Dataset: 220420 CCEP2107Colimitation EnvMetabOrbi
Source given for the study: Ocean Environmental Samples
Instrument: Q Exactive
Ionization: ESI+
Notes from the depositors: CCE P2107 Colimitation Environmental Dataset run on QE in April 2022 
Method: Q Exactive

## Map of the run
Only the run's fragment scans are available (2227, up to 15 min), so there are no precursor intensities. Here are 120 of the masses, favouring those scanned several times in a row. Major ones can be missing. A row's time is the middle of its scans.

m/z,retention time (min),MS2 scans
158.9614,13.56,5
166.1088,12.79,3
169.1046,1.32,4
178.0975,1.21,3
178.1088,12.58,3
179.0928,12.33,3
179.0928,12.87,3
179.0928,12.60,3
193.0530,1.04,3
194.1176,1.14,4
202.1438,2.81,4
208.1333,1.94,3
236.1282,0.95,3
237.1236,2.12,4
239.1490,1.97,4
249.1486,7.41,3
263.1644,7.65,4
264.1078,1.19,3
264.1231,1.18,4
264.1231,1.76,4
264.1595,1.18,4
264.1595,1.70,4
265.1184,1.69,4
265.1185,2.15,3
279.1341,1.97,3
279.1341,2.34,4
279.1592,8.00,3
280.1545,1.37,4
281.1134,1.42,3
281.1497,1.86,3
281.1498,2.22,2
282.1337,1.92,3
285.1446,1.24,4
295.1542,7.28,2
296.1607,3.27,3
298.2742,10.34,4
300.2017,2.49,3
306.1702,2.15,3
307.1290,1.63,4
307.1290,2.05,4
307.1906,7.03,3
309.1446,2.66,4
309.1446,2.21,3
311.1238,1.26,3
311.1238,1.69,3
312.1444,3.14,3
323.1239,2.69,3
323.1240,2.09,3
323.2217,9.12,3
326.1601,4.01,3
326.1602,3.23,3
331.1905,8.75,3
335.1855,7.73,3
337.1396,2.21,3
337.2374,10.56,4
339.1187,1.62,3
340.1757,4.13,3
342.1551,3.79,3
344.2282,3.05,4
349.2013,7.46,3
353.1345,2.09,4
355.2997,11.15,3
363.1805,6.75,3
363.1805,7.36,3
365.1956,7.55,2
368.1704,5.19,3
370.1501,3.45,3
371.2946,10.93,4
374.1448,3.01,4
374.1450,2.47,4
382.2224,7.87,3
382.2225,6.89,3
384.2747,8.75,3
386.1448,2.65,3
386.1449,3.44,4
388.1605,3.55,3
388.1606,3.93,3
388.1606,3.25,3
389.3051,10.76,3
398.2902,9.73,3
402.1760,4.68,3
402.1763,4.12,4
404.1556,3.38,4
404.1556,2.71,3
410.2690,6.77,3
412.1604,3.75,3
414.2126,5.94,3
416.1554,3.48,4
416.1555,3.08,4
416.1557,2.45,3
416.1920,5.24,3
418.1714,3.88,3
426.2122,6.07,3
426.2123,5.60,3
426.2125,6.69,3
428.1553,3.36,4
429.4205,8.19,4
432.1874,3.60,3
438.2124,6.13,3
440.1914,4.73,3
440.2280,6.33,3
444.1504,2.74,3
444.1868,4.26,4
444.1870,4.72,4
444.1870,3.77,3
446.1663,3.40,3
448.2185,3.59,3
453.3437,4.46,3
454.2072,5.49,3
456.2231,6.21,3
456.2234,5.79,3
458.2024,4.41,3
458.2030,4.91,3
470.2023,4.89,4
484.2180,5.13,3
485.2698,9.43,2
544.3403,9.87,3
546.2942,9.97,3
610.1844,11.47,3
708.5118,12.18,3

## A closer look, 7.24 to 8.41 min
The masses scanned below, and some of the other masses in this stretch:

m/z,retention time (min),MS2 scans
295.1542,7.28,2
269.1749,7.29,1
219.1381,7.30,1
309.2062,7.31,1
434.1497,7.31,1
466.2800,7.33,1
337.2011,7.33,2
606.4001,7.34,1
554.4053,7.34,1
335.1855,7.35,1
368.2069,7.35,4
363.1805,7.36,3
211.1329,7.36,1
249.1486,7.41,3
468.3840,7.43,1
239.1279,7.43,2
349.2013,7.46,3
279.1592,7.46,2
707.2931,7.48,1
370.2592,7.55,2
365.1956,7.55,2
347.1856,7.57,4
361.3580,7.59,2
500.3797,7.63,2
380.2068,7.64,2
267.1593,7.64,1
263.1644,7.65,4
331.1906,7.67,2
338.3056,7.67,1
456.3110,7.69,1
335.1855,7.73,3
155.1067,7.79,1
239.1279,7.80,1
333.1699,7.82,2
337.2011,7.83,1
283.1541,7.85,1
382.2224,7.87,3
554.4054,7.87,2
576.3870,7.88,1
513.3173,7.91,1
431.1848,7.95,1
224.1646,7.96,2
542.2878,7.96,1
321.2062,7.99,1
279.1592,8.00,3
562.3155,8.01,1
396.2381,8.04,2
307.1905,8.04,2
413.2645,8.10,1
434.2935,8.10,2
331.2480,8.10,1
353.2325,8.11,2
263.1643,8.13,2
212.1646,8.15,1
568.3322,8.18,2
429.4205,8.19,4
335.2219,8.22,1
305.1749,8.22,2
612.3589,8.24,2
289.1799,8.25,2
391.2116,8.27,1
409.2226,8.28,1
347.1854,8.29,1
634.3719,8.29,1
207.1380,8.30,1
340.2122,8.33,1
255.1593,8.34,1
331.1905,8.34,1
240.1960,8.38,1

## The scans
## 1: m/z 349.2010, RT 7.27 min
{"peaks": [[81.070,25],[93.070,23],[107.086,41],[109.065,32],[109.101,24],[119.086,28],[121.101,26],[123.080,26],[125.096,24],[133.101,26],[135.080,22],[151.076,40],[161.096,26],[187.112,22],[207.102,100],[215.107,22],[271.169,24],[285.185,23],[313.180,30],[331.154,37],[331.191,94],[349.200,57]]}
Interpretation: Ion formula C20H29O5+; adduct and structure open. Confidence 1.00.
Peak assignments: m/z 81.070 C6H9+; m/z 93.070 C7H9+; m/z 107.086 C8H11+; m/z 109.065 C7H9O+; m/z 109.101 C8H13+; m/z 119.086 C9H11+; m/z 123.080 C8H11O+; m/z 125.096 C8H13O+; m/z 135.080 C9H11O+; m/z 151.076 C9H11O2+; m/z 161.096 C11H13O+; m/z 187.112 C13H15O+; m/z 207.102 C12H15O3+; m/z 215.107 C14H15O2+; m/z 271.169 C18H23O2+ (C2H6O3 lost); m/z 285.185 C19H25O2+ (CH2O2 + H2O lost); m/z 313.180 C20H25O3+ (2 H2O lost); m/z 331.191 C20H27O4+ (H2O lost); m/z 349.200 C20H29O5+ (precursor)

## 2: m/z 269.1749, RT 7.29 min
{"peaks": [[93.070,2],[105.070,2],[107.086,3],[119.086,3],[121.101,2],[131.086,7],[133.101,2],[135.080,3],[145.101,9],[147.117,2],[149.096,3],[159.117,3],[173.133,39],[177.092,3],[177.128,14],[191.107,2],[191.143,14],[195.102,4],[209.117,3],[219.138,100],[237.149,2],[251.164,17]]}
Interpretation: Likely formula C15H24O4 ([M+H]+, ion C15H25O4+). Confidence 0.97.
Peak assignments: m/z 131.086 C10H11+; m/z 173.133 C13H17+; m/z 177.128 C12H17O+ (C3H8O3 lost); m/z 191.143 C13H19O+ (C2H6O3 lost); m/z 195.102 C11H15O3+ (C4H10O lost); m/z 219.138 C14H19O2+; m/z 251.164 C15H23O3+ (H2O lost)

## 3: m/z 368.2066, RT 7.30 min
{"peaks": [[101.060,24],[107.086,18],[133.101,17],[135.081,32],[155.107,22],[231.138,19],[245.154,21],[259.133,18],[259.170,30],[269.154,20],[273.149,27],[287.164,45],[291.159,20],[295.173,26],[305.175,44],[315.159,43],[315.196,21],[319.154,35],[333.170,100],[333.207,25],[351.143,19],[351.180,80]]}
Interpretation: Likely formula C19H26O6 ([M+NH4]+, ion C19H30NO6+). Confidence 0.97.
Peak assignments: m/z 101.060 C5H9O2+; m/z 107.086 C8H11+; m/z 135.081 C9H11O+; m/z 155.107 C9H15O2+; m/z 231.138 C15H19O2+; m/z 245.154 C16H21O2+; m/z 259.133 C16H19O3+; m/z 259.170 C17H23O2+; m/z 269.154 C18H21O2+; m/z 273.149 C17H21O3+; m/z 287.164 C18H23O3+; m/z 291.159 C17H23O4+ (C2H7NO2 lost); m/z 305.175 C18H25O4+ (CH5NO2 lost); m/z 315.159 C19H23O4+ (2 H2O + NH3 lost); m/z 319.154 C18H23O5+; m/z 333.170 C19H25O5+ (H2O + NH3 lost); m/z 351.180 C19H27O6+ (NH3 lost)

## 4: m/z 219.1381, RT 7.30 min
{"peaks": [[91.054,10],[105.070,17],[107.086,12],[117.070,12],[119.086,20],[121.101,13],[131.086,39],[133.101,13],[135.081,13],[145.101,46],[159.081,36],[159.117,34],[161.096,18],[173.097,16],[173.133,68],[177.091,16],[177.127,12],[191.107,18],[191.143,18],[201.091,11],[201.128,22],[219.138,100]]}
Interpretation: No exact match. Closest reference: parthenolide, C=C1C(=O)OC2C1CCC(C)=CCCC1(C)OC21 ([M+H-H2O]+ 231.1380), shifted by -12.0000 (-C). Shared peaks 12, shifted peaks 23. Ion formula C14H19O2+. The link is tentative.
Peak assignments: m/z 91.054 C7H7+; m/z 105.070 C8H9+; m/z 107.086 C8H11+; m/z 117.070 C9H9+; m/z 119.086 C9H11+; m/z 131.086 C10H11+ (C4H8O2 lost); m/z 135.081 C9H11O+ (C5H8O lost); m/z 159.081 C11H11O+ (C3H8O lost); m/z 159.117 C12H15+ (C2H4O2 lost); m/z 161.096 C11H13O+ (C3H6O lost); m/z 173.097 C12H13O+ (C2H6O lost); m/z 173.133 C13H17+ (CH2O2 lost); m/z 177.091 C11H13O2+ (C3H6 lost); m/z 177.127 C12H17O+ (C2H2O lost); m/z 191.107 C12H15O2+ (C2H4 lost); m/z 191.143 C13H19O+ (CO lost); m/z 201.128 C14H17O+ (H2O lost); m/z 219.138 C14H19O2+ (precursor)

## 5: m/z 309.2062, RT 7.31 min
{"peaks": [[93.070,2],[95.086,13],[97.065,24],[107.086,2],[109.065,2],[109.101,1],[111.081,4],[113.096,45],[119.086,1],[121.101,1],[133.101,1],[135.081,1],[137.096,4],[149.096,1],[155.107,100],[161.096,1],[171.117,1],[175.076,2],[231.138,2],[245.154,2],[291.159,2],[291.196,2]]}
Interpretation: Ion formula C18H29O4+; adduct and structure open. Confidence 0.99. Likely class: Organooxygen compounds.
Peak assignments: m/z 95.086 C7H11+; m/z 97.065 C6H9O+; m/z 111.081 C7H11O+; m/z 113.096 C7H13O+; m/z 155.107 C9H15O2+

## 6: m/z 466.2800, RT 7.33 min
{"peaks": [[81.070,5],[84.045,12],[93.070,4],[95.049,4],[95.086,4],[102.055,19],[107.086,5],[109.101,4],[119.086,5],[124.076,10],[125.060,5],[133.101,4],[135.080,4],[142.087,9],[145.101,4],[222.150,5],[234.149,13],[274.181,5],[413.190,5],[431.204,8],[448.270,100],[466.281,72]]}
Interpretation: Ion formula C25H40NO7+; adduct and structure open. Confidence 1.00.
Peak assignments: m/z 81.070 C6H9+; m/z 84.045 C4H6NO+; m/z 93.070 C7H9+; m/z 102.055 C4H8NO2+; m/z 107.086 C8H11+; m/z 109.101 C8H13+; m/z 119.086 C9H11+; m/z 124.076 C7H10NO+; m/z 125.060 C7H9O2+; m/z 142.087 C7H12NO2+; m/z 222.150 C13H20NO2+; m/z 234.149 C14H20NO2+; m/z 274.181 C17H24NO2+; m/z 448.270 C25H38NO6+ (H2O lost); m/z 466.281 C25H40NO7+ (precursor)

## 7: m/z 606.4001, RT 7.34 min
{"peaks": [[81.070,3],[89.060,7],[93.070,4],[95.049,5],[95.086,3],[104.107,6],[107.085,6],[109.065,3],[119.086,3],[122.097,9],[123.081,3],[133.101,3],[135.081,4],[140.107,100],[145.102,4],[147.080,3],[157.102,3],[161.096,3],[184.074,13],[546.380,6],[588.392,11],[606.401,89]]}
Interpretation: Ion formula C34H56NO8+; adduct and structure open. Confidence 0.96.
Peak assignments: m/z 93.070 C7H9+; m/z 95.049 C6H7O+; m/z 104.107 C5H14NO+; m/z 107.085 C8H11+; m/z 122.097 C8H12N+; m/z 140.107 C8H14NO+; m/z 546.380 C32H52NO6+ (C2H4O2 lost); m/z 606.401 C34H56NO8+ (precursor)

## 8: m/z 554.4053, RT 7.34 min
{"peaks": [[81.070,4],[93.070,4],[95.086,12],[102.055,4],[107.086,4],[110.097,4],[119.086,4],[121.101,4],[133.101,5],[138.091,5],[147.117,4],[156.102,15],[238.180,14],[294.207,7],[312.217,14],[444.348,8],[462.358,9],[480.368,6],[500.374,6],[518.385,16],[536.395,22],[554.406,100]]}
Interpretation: Likely formula C31H55NO7 ([M+H]+, ion C31H56NO7+). Confidence 0.89.
Peak assignments: m/z 81.070 C6H9+; m/z 93.070 C7H9+; m/z 95.086 C7H11+; m/z 102.055 C4H8NO2+; m/z 107.086 C8H11+; m/z 110.097 C7H12N+; m/z 119.086 C9H11+; m/z 138.091 C8H12NO+; m/z 147.117 C11H15+; m/z 156.102 C8H14NO2+; m/z 238.180 C14H24NO2+; m/z 294.207 C17H28NO3+; m/z 312.217 C17H30NO4+; m/z 444.348 C28H46NO3+; m/z 462.358 C28H48NO4+ (C3H8O3 lost); m/z 480.368 C28H50NO5+ (C3H6O2 lost); m/z 500.374 C31H50NO4+ (3 H2O lost); m/z 518.385 C31H52NO5+ (2 H2O lost); m/z 536.395 C31H54NO6+ (H2O lost); m/z 554.406 C31H56NO7+ (precursor)

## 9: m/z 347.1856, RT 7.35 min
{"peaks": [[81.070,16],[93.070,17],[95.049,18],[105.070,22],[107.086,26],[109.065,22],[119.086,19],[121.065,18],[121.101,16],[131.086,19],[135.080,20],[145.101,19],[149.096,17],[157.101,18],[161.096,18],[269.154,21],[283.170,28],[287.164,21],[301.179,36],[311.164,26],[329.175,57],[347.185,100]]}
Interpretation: Ion formula C20H27O5+; adduct and structure open. Confidence 1.00.
Peak assignments: m/z 81.070 C6H9+; m/z 93.070 C7H9+; m/z 95.049 C6H7O+; m/z 105.070 C8H9+; m/z 107.086 C8H11+; m/z 109.065 C7H9O+; m/z 119.086 C9H11+; m/z 121.065 C8H9O+; m/z 131.086 C10H11+; m/z 135.080 C9H11O+; m/z 149.096 C10H13O+; m/z 157.101 C12H13+; m/z 161.096 C11H13O+; m/z 269.154 C18H21O2+ (C2H6O3 lost); m/z 283.170 C19H23O2+ (CH2O2 + H2O lost); m/z 287.164 C18H23O3+ (C2H4O2 lost); m/z 301.179 C19H25O3+ (CH2O2 lost); m/z 311.164 C20H23O3+ (2 H2O lost); m/z 329.175 C20H25O4+ (H2O lost); m/z 347.185 C20H27O5+ (precursor)

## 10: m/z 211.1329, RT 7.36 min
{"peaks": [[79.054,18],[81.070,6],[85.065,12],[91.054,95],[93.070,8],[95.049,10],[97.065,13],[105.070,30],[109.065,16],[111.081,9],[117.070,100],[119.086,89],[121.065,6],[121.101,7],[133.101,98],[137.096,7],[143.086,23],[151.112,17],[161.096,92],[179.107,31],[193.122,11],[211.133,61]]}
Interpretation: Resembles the [M+H]+ spectrum of Methyl jasmonate (CCC=CCC1C(=O)CCC1CC(=O)OC, m/z 225.1485); the precursor differs by -CH2. (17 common, 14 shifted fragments) Ion C12H19O3+, neutral C12H18O3. Treat the relationship as a lead only.
Peak assignments: m/z 79.054 C6H7+; m/z 81.070 C6H9+; m/z 85.065 C5H9O+; m/z 91.054 C7H7+; m/z 93.070 C7H9+; m/z 95.049 C6H7O+; m/z 97.065 C6H9O+; m/z 105.070 C8H9+; m/z 109.065 C7H9O+; m/z 111.081 C7H11O+; m/z 117.070 C9H9+; m/z 119.086 C9H11+ (C3H8O3 lost); m/z 137.096 C9H13O+ (C3H6O2 lost); m/z 151.112 C10H15O+ (C2H4O2 lost); m/z 161.096 C11H13O+; m/z 179.107 C11H15O2+ (CH4O lost); m/z 193.122 C12H17O2+ (H2O lost); m/z 211.133 C12H19O3+ (precursor)

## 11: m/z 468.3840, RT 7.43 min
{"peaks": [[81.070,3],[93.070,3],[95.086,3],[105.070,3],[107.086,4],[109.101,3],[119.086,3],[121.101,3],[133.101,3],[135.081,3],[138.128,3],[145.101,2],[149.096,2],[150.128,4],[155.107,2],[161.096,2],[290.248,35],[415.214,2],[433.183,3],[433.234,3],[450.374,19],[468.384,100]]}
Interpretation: Best ion formula, uncertain: C31H50NO2+. Confidence 0.75.
Peak assignments: m/z 81.070 C6H9+; m/z 93.070 C7H9+; m/z 95.086 C7H11+; m/z 105.070 C8H9+; m/z 107.086 C8H11+; m/z 109.101 C8H13+; m/z 119.086 C9H11+; m/z 135.081 C9H11O+; m/z 138.128 C9H16N+; m/z 149.096 C10H13O+; m/z 150.128 C10H16N+; m/z 155.107 C9H15O2+; m/z 161.096 C11H13O+; m/z 290.248 C19H32NO+; m/z 450.374 C31H48NO+ (H2O lost); m/z 468.384 C31H50NO2+ (precursor)

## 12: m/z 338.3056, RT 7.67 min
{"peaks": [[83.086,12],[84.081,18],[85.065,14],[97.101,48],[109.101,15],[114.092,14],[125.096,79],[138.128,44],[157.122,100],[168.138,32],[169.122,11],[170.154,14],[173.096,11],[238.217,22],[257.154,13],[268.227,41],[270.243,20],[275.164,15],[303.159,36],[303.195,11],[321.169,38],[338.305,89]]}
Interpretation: Best ion formula, uncertain: C21H40NO2+. Confidence 0.85.
Peak assignments: m/z 83.086 C6H11+; m/z 84.081 C5H10N+; m/z 85.065 C5H9O+; m/z 97.101 C7H13+; m/z 109.101 C8H13+; m/z 114.092 C6H12NO+; m/z 125.096 C8H13O+; m/z 138.128 C9H16N+; m/z 157.122 C9H17O2+; m/z 168.138 C10H18NO+; m/z 169.122 C10H17O2+; m/z 170.154 C10H20NO+; m/z 238.217 C15H28NO+; m/z 268.227 C16H30NO2+ (C5H10 lost); m/z 270.243 C16H32NO2+ (C5H8 lost); m/z 338.305 C21H40NO2+ (precursor)

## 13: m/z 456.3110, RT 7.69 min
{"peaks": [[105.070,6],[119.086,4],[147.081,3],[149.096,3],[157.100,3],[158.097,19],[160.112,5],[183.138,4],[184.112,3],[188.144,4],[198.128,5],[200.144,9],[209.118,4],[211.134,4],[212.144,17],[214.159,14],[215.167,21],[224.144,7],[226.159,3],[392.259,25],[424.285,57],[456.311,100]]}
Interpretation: Ion formula C28H42NO4+; adduct and structure open. Confidence 0.97.
Peak assignments: m/z 105.070 C8H9+; m/z 119.086 C9H11+; m/z 147.081 C10H11O+; m/z 149.096 C10H13O+; m/z 158.097 C11H12N+; m/z 160.112 C11H14N+; m/z 183.138 C11H19O2+; m/z 184.112 C13H14N+; m/z 188.144 C13H18N+; m/z 198.128 C14H16N+; m/z 200.144 C14H18N+; m/z 209.118 C12H17O3+; m/z 212.144 C15H18N+; m/z 214.159 C15H20N+; m/z 215.167 C15H21N+•; m/z 224.144 C16H18N+; m/z 226.159 C16H20N+; m/z 392.259 C26H34NO2+; m/z 424.285 C27H38NO3+ (CH4O lost); m/z 456.311 C28H42NO4+ (precursor)

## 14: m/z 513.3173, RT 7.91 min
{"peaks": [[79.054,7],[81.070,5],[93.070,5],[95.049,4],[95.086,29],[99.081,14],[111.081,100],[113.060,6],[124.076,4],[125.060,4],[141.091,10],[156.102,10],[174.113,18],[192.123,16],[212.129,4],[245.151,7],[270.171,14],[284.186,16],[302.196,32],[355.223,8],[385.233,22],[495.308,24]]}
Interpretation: Likely formula C26H44N2O8 ([M+H]+, ion C26H45N2O8+). Confidence 0.86.
Peak assignments: m/z 79.054 C6H7+; m/z 81.070 C6H9+; m/z 93.070 C7H9+; m/z 95.086 C7H11+; m/z 99.081 C6H11O+; m/z 111.081 C7H11O+; m/z 113.060 C6H9O2+; m/z 125.060 C7H9O2+; m/z 141.091 C8H13O2+; m/z 156.102 C8H14NO2+; m/z 174.113 C8H16NO3+; m/z 192.123 C8H18NO4+; m/z 245.151 C11H21N2O4+; m/z 270.171 C14H24NO4+; m/z 284.186 C15H26NO4+; m/z 302.196 C15H28NO5+; m/z 355.223 C18H31N2O5+; m/z 385.233 C19H33N2O6+; m/z 495.308 C26H43N2O7+ (H2O lost)

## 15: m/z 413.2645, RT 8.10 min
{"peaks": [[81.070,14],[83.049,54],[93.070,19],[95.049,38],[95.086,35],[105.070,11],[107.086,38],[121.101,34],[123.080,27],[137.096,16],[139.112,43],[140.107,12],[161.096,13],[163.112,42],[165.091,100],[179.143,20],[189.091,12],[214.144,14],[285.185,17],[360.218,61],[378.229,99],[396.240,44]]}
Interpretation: Ion formula C21H37N2O6+; adduct and structure open. Confidence 0.97.
Peak assignments: m/z 81.070 C6H9+; m/z 83.049 C5H7O+; m/z 93.070 C7H9+; m/z 95.049 C6H7O+; m/z 95.086 C7H11+; m/z 105.070 C8H9+; m/z 107.086 C8H11+; m/z 123.080 C8H11O+; m/z 137.096 C9H13O+; m/z 139.112 C9H15O+; m/z 140.107 C8H14NO+; m/z 161.096 C11H13O+; m/z 163.112 C11H15O+; m/z 165.091 C10H13O2+; m/z 179.143 C12H19O+; m/z 189.091 C12H13O2+; m/z 214.144 C11H20NO3+; m/z 285.185 C19H25O2+; m/z 360.218 C21H30NO4+ (2 H2O + NH3 lost); m/z 378.229 C21H32NO5+ (H2O + NH3 lost)

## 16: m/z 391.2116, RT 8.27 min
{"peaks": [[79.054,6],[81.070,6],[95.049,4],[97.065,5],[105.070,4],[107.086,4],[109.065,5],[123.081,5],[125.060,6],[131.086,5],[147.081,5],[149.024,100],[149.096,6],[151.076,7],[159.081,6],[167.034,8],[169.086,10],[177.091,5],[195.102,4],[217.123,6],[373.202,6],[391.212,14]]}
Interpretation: Ion formula C22H31O6+; adduct and structure open. Confidence 1.00.
Peak assignments: m/z 79.054 C6H7+; m/z 81.070 C6H9+; m/z 95.049 C6H7O+; m/z 97.065 C6H9O+; m/z 107.086 C8H11+; m/z 109.065 C7H9O+; m/z 123.081 C8H11O+; m/z 125.060 C7H9O2+; m/z 131.086 C10H11+; m/z 147.081 C10H11O+; m/z 149.024 C8H5O3+; m/z 149.096 C10H13O+; m/z 151.076 C9H11O2+; m/z 159.081 C11H11O+; m/z 167.034 C8H7O4+; m/z 169.086 C9H13O3+; m/z 177.091 C11H13O2+; m/z 195.102 C11H15O3+; m/z 217.123 C14H17O2+; m/z 373.202 C22H29O5+ (H2O lost); m/z 391.212 C22H31O6+ (precursor)

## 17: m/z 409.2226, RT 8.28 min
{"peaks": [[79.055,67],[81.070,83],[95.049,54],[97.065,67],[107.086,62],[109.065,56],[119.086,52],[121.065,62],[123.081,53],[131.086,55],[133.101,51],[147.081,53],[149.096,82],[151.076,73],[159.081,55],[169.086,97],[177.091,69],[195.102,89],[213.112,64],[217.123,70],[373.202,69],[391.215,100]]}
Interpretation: Likely formula C22H32O7 ([M+H]+, ion C22H33O7+). Confidence 0.98.
Peak assignments: m/z 79.055 C6H7+; m/z 81.070 C6H9+; m/z 95.049 C6H7O+; m/z 97.065 C6H9O+; m/z 107.086 C8H11+; m/z 109.065 C7H9O+; m/z 119.086 C9H11+; m/z 121.065 C8H9O+; m/z 123.081 C8H11O+; m/z 131.086 C10H11+; m/z 147.081 C10H11O+; m/z 149.096 C10H13O+; m/z 151.076 C9H11O2+; m/z 159.081 C11H11O+; m/z 169.086 C9H13O3+; m/z 177.091 C11H13O2+; m/z 195.102 C11H15O3+; m/z 213.112 C11H17O4+; m/z 217.123 C14H17O2+; m/z 373.202 C22H29O5+ (2 H2O lost)

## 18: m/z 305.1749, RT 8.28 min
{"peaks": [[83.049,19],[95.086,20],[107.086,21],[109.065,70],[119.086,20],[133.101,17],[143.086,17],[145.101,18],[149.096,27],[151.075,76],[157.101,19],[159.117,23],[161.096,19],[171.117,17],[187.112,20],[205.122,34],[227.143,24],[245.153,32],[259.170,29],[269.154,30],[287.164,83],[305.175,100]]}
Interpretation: Ion formula C18H25O4+; adduct and structure open. Confidence 0.99.
Peak assignments: m/z 83.049 C5H7O+; m/z 95.086 C7H11+; m/z 107.086 C8H11+; m/z 109.065 C7H9O+; m/z 119.086 C9H11+; m/z 143.086 C11H11+; m/z 149.096 C10H13O+; m/z 151.075 C9H11O2+; m/z 157.101 C12H13+; m/z 159.117 C12H15+; m/z 161.096 C11H13O+; m/z 171.117 C13H15+; m/z 187.112 C13H15O+; m/z 205.122 C13H17O2+; m/z 227.143 C16H19O+ (C2H6O3 lost); m/z 245.153 C16H21O2+ (C2H4O2 lost); m/z 259.170 C17H23O2+ (CH2O2 lost); m/z 269.154 C18H21O2+ (2 H2O lost); m/z 287.164 C18H23O3+ (H2O lost); m/z 305.175 C18H25O4+ (precursor)

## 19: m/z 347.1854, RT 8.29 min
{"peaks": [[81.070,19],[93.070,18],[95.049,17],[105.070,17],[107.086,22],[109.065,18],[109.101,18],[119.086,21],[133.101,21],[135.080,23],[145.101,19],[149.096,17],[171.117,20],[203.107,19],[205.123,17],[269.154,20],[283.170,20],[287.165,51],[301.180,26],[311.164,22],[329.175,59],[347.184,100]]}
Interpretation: Ion formula C20H27O5+; adduct and structure open. Confidence 1.00.
Peak assignments: m/z 81.070 C6H9+; m/z 93.070 C7H9+; m/z 95.049 C6H7O+; m/z 105.070 C8H9+; m/z 107.086 C8H11+; m/z 109.065 C7H9O+; m/z 109.101 C8H13+; m/z 119.086 C9H11+; m/z 135.080 C9H11O+; m/z 149.096 C10H13O+; m/z 171.117 C13H15+; m/z 203.107 C13H15O2+; m/z 205.123 C13H17O2+; m/z 269.154 C18H21O2+ (C2H6O3 lost); m/z 283.170 C19H23O2+ (CH2O2 + H2O lost); m/z 287.165 C18H23O3+ (C2H4O2 lost); m/z 301.180 C19H25O3+ (CH2O2 lost); m/z 311.164 C20H23O3+ (2 H2O lost); m/z 329.175 C20H25O4+ (H2O lost); m/z 347.184 C20H27O5+ (precursor)

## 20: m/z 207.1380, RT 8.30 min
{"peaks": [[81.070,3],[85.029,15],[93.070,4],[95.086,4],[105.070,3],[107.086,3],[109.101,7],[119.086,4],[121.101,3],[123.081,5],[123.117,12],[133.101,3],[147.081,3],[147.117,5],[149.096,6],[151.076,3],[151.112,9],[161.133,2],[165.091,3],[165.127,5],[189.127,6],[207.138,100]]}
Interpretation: Ion formula C13H19O2+; adduct and structure open. Confidence 0.99.
Peak assignments: m/z 81.070 C6H9+; m/z 85.029 C4H5O2+; m/z 93.070 C7H9+; m/z 95.086 C7H11+; m/z 105.070 C8H9+; m/z 107.086 C8H11+; m/z 109.101 C8H13+ (C5H6O2 lost); m/z 119.086 C9H11+ (C4H8O2 lost); m/z 123.081 C8H11O+ (C5H8O lost); m/z 123.117 C9H15+ (C4H4O2 lost); m/z 147.081 C10H11O+ (C3H8O lost); m/z 147.117 C11H15+ (C2H4O2 lost); m/z 149.096 C10H13O+ (C3H6O lost); m/z 151.076 C9H11O2+ (C4H8 lost); m/z 151.112 C10H15O+ (C3H4O lost); m/z 161.133 C12H17+ (CH2O2 lost); m/z 165.091 C10H13O2+ (C3H6 lost); m/z 165.127 C11H17O+ (C2H2O lost); m/z 189.127 C13H17O+ (H2O lost); m/z 207.138 C13H19O2+ (precursor)

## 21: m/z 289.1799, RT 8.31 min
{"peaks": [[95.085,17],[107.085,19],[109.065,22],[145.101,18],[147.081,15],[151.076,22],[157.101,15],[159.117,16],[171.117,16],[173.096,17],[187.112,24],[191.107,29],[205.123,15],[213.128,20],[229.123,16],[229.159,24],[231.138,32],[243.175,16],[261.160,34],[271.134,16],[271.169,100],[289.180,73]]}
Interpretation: Ion formula C18H25O3+; adduct and structure open. Confidence 0.99.
Peak assignments: m/z 95.085 C7H11+; m/z 107.085 C8H11+; m/z 109.065 C7H9O+; m/z 147.081 C10H11O+; m/z 151.076 C9H11O2+; m/z 157.101 C12H13+; m/z 159.117 C12H15+; m/z 171.117 C13H15+; m/z 173.096 C12H13O+; m/z 187.112 C13H15O+; m/z 191.107 C12H15O2+ (C6H10O lost); m/z 205.123 C13H17O2+ (C5H8O lost); m/z 213.128 C15H17O+ (C3H8O2 lost); m/z 229.123 C15H17O2+ (C3H8O lost); m/z 229.159 C16H21O+ (C2H4O2 lost); m/z 231.138 C15H19O2+ (C3H6O lost); m/z 243.175 C17H23O+ (CH2O2 lost); m/z 271.169 C18H23O2+ (H2O lost); m/z 289.180 C18H25O3+ (precursor)

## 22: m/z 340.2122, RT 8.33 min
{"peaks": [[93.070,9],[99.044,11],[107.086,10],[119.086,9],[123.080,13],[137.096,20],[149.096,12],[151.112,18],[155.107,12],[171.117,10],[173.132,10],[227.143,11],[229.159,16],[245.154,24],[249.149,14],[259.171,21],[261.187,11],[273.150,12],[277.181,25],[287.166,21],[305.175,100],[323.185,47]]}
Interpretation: Likely formula C18H26O5 ([M+NH4]+, ion C18H30NO5+). Confidence 0.98.
Peak assignments: m/z 93.070 C7H9+; m/z 99.044 C5H7O2+; m/z 107.086 C8H11+; m/z 119.086 C9H11+; m/z 123.080 C8H11O+; m/z 137.096 C9H13O+; m/z 149.096 C10H13O+; m/z 151.112 C10H15O+; m/z 155.107 C9H15O2+; m/z 171.117 C13H15+; m/z 173.132 C13H17+; m/z 227.143 C16H19O+; m/z 229.159 C16H21O+; m/z 245.154 C16H21O2+; m/z 249.149 C15H21O3+ (C3H9NO2 lost); m/z 305.175 C18H25O4+ (H2O + NH3 lost); m/z 323.185 C18H27O5+ (NH3 lost)

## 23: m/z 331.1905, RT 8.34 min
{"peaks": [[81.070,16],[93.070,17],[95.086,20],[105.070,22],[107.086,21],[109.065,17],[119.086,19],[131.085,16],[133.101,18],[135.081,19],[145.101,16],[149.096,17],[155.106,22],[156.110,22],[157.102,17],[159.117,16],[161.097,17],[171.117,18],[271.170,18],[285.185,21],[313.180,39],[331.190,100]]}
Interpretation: Ion formula C20H27O4+; adduct and structure open. Confidence 1.00.
Peak assignments: m/z 81.070 C6H9+; m/z 93.070 C7H9+; m/z 95.086 C7H11+; m/z 105.070 C8H9+; m/z 107.086 C8H11+; m/z 109.065 C7H9O+; m/z 119.086 C9H11+; m/z 131.085 C10H11+; m/z 135.081 C9H11O+; m/z 149.096 C10H13O+; m/z 155.106 C9H15O2+; m/z 157.102 C12H13+; m/z 159.117 C12H15+; m/z 161.097 C11H13O+; m/z 171.117 C13H15+; m/z 271.170 C18H23O2+ (C2H4O2 lost); m/z 285.185 C19H25O2+ (CH2O2 lost); m/z 313.180 C20H25O3+ (H2O lost); m/z 331.190 C20H27O4+ (precursor)

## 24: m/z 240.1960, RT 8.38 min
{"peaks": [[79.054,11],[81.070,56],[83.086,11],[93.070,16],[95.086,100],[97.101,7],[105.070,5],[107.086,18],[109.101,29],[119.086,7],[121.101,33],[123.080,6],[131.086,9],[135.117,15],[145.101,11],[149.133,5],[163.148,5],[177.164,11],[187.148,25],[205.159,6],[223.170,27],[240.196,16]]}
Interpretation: Ion formula C14H26NO2+; adduct and structure open. Confidence 0.99.
Peak assignments: m/z 79.054 C6H7+; m/z 81.070 C6H9+; m/z 83.086 C6H11+; m/z 93.070 C7H9+; m/z 95.086 C7H11+; m/z 97.101 C7H13+; m/z 105.070 C8H9+; m/z 107.086 C8H11+; m/z 109.101 C8H13+; m/z 119.086 C9H11+; m/z 123.080 C8H11O+; m/z 131.086 C10H11+; m/z 135.117 C10H15+; m/z 149.133 C11H17+ (C3H9NO2 lost); m/z 163.148 C12H19+ (C2H7NO2 lost); m/z 177.164 C13H21+ (CH5NO2 lost); m/z 187.148 C14H19+ (2 H2O + NH3 lost); m/z 205.159 C14H21O+ (H2O + NH3 lost); m/z 223.170 C14H23O2+ (NH3 lost); m/z 240.196 C14H26NO2+ (precursor)

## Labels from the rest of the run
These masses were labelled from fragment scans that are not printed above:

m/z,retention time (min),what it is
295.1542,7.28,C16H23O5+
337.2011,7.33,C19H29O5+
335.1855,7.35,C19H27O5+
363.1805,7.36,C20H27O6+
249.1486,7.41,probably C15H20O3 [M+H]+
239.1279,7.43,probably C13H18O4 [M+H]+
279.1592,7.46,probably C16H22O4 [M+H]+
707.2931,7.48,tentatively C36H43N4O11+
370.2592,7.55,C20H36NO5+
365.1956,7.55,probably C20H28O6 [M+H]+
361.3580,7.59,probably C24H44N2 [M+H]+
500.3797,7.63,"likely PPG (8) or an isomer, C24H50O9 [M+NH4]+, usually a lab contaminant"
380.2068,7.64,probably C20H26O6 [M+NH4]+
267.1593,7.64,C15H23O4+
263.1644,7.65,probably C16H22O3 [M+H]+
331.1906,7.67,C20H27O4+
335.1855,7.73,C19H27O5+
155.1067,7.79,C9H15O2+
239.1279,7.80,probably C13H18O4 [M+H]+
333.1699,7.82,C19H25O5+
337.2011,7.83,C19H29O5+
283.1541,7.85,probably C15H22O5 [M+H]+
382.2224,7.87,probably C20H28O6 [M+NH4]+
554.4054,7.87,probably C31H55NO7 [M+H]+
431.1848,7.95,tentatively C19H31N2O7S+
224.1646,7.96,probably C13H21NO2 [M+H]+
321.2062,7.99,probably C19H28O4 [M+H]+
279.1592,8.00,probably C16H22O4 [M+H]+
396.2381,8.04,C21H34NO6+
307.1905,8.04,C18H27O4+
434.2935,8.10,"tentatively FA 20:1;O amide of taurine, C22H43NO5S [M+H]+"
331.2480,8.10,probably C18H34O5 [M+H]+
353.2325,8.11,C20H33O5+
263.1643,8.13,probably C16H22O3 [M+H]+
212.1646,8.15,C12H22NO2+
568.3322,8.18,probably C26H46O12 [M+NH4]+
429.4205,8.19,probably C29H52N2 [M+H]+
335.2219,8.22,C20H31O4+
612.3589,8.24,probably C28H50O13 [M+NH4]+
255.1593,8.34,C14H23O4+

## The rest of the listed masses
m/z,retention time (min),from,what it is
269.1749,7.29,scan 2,probably C15H24O4 [M+H]+
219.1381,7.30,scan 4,C14H19O2+
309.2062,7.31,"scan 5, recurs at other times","C18H29O4+ (perhaps background, or a peak's tail)"
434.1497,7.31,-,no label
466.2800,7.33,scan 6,C25H40NO7+
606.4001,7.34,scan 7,C34H56NO8+
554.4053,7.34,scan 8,probably C31H55NO7 [M+H]+
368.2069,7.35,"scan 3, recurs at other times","probably C19H26O6 [M+NH4]+ (perhaps background, or a peak's tail)"
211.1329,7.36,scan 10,probably C12H18O3 [M+H]+
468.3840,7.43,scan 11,tentatively C31H50NO2+
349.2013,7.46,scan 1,C20H29O5+
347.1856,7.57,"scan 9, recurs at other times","C20H27O5+ (perhaps background, or a peak's tail)"
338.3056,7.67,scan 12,tentatively C21H40NO2+
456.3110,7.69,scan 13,C28H42NO4+
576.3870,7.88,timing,probably [M+Na]+ of the molecule that gives 554.4054 (C31H55NO7)
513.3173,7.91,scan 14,probably C26H44N2O8 [M+H]+
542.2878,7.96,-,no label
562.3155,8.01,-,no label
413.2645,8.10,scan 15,C21H37N2O6+
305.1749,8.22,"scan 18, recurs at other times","C18H25O4+ (perhaps background, or a peak's tail)"
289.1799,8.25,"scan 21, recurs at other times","C18H25O3+ (perhaps background, or a peak's tail)"
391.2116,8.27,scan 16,C22H31O6+
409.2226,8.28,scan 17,probably C22H32O7 [M+H]+
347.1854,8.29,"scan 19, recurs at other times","C20H27O5+ (perhaps background, or a peak's tail)"
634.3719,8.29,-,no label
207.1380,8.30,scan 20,C13H19O2+
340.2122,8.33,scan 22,probably C18H26O5 [M+NH4]+
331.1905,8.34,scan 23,C20H27O4+
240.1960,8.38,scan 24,C14H26NO2+

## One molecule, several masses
- At 7.87 min, 2 masses probably come from one molecule, C31H55NO7: 554.4054 [M+H]+ and 576.3870 [M+Na]+.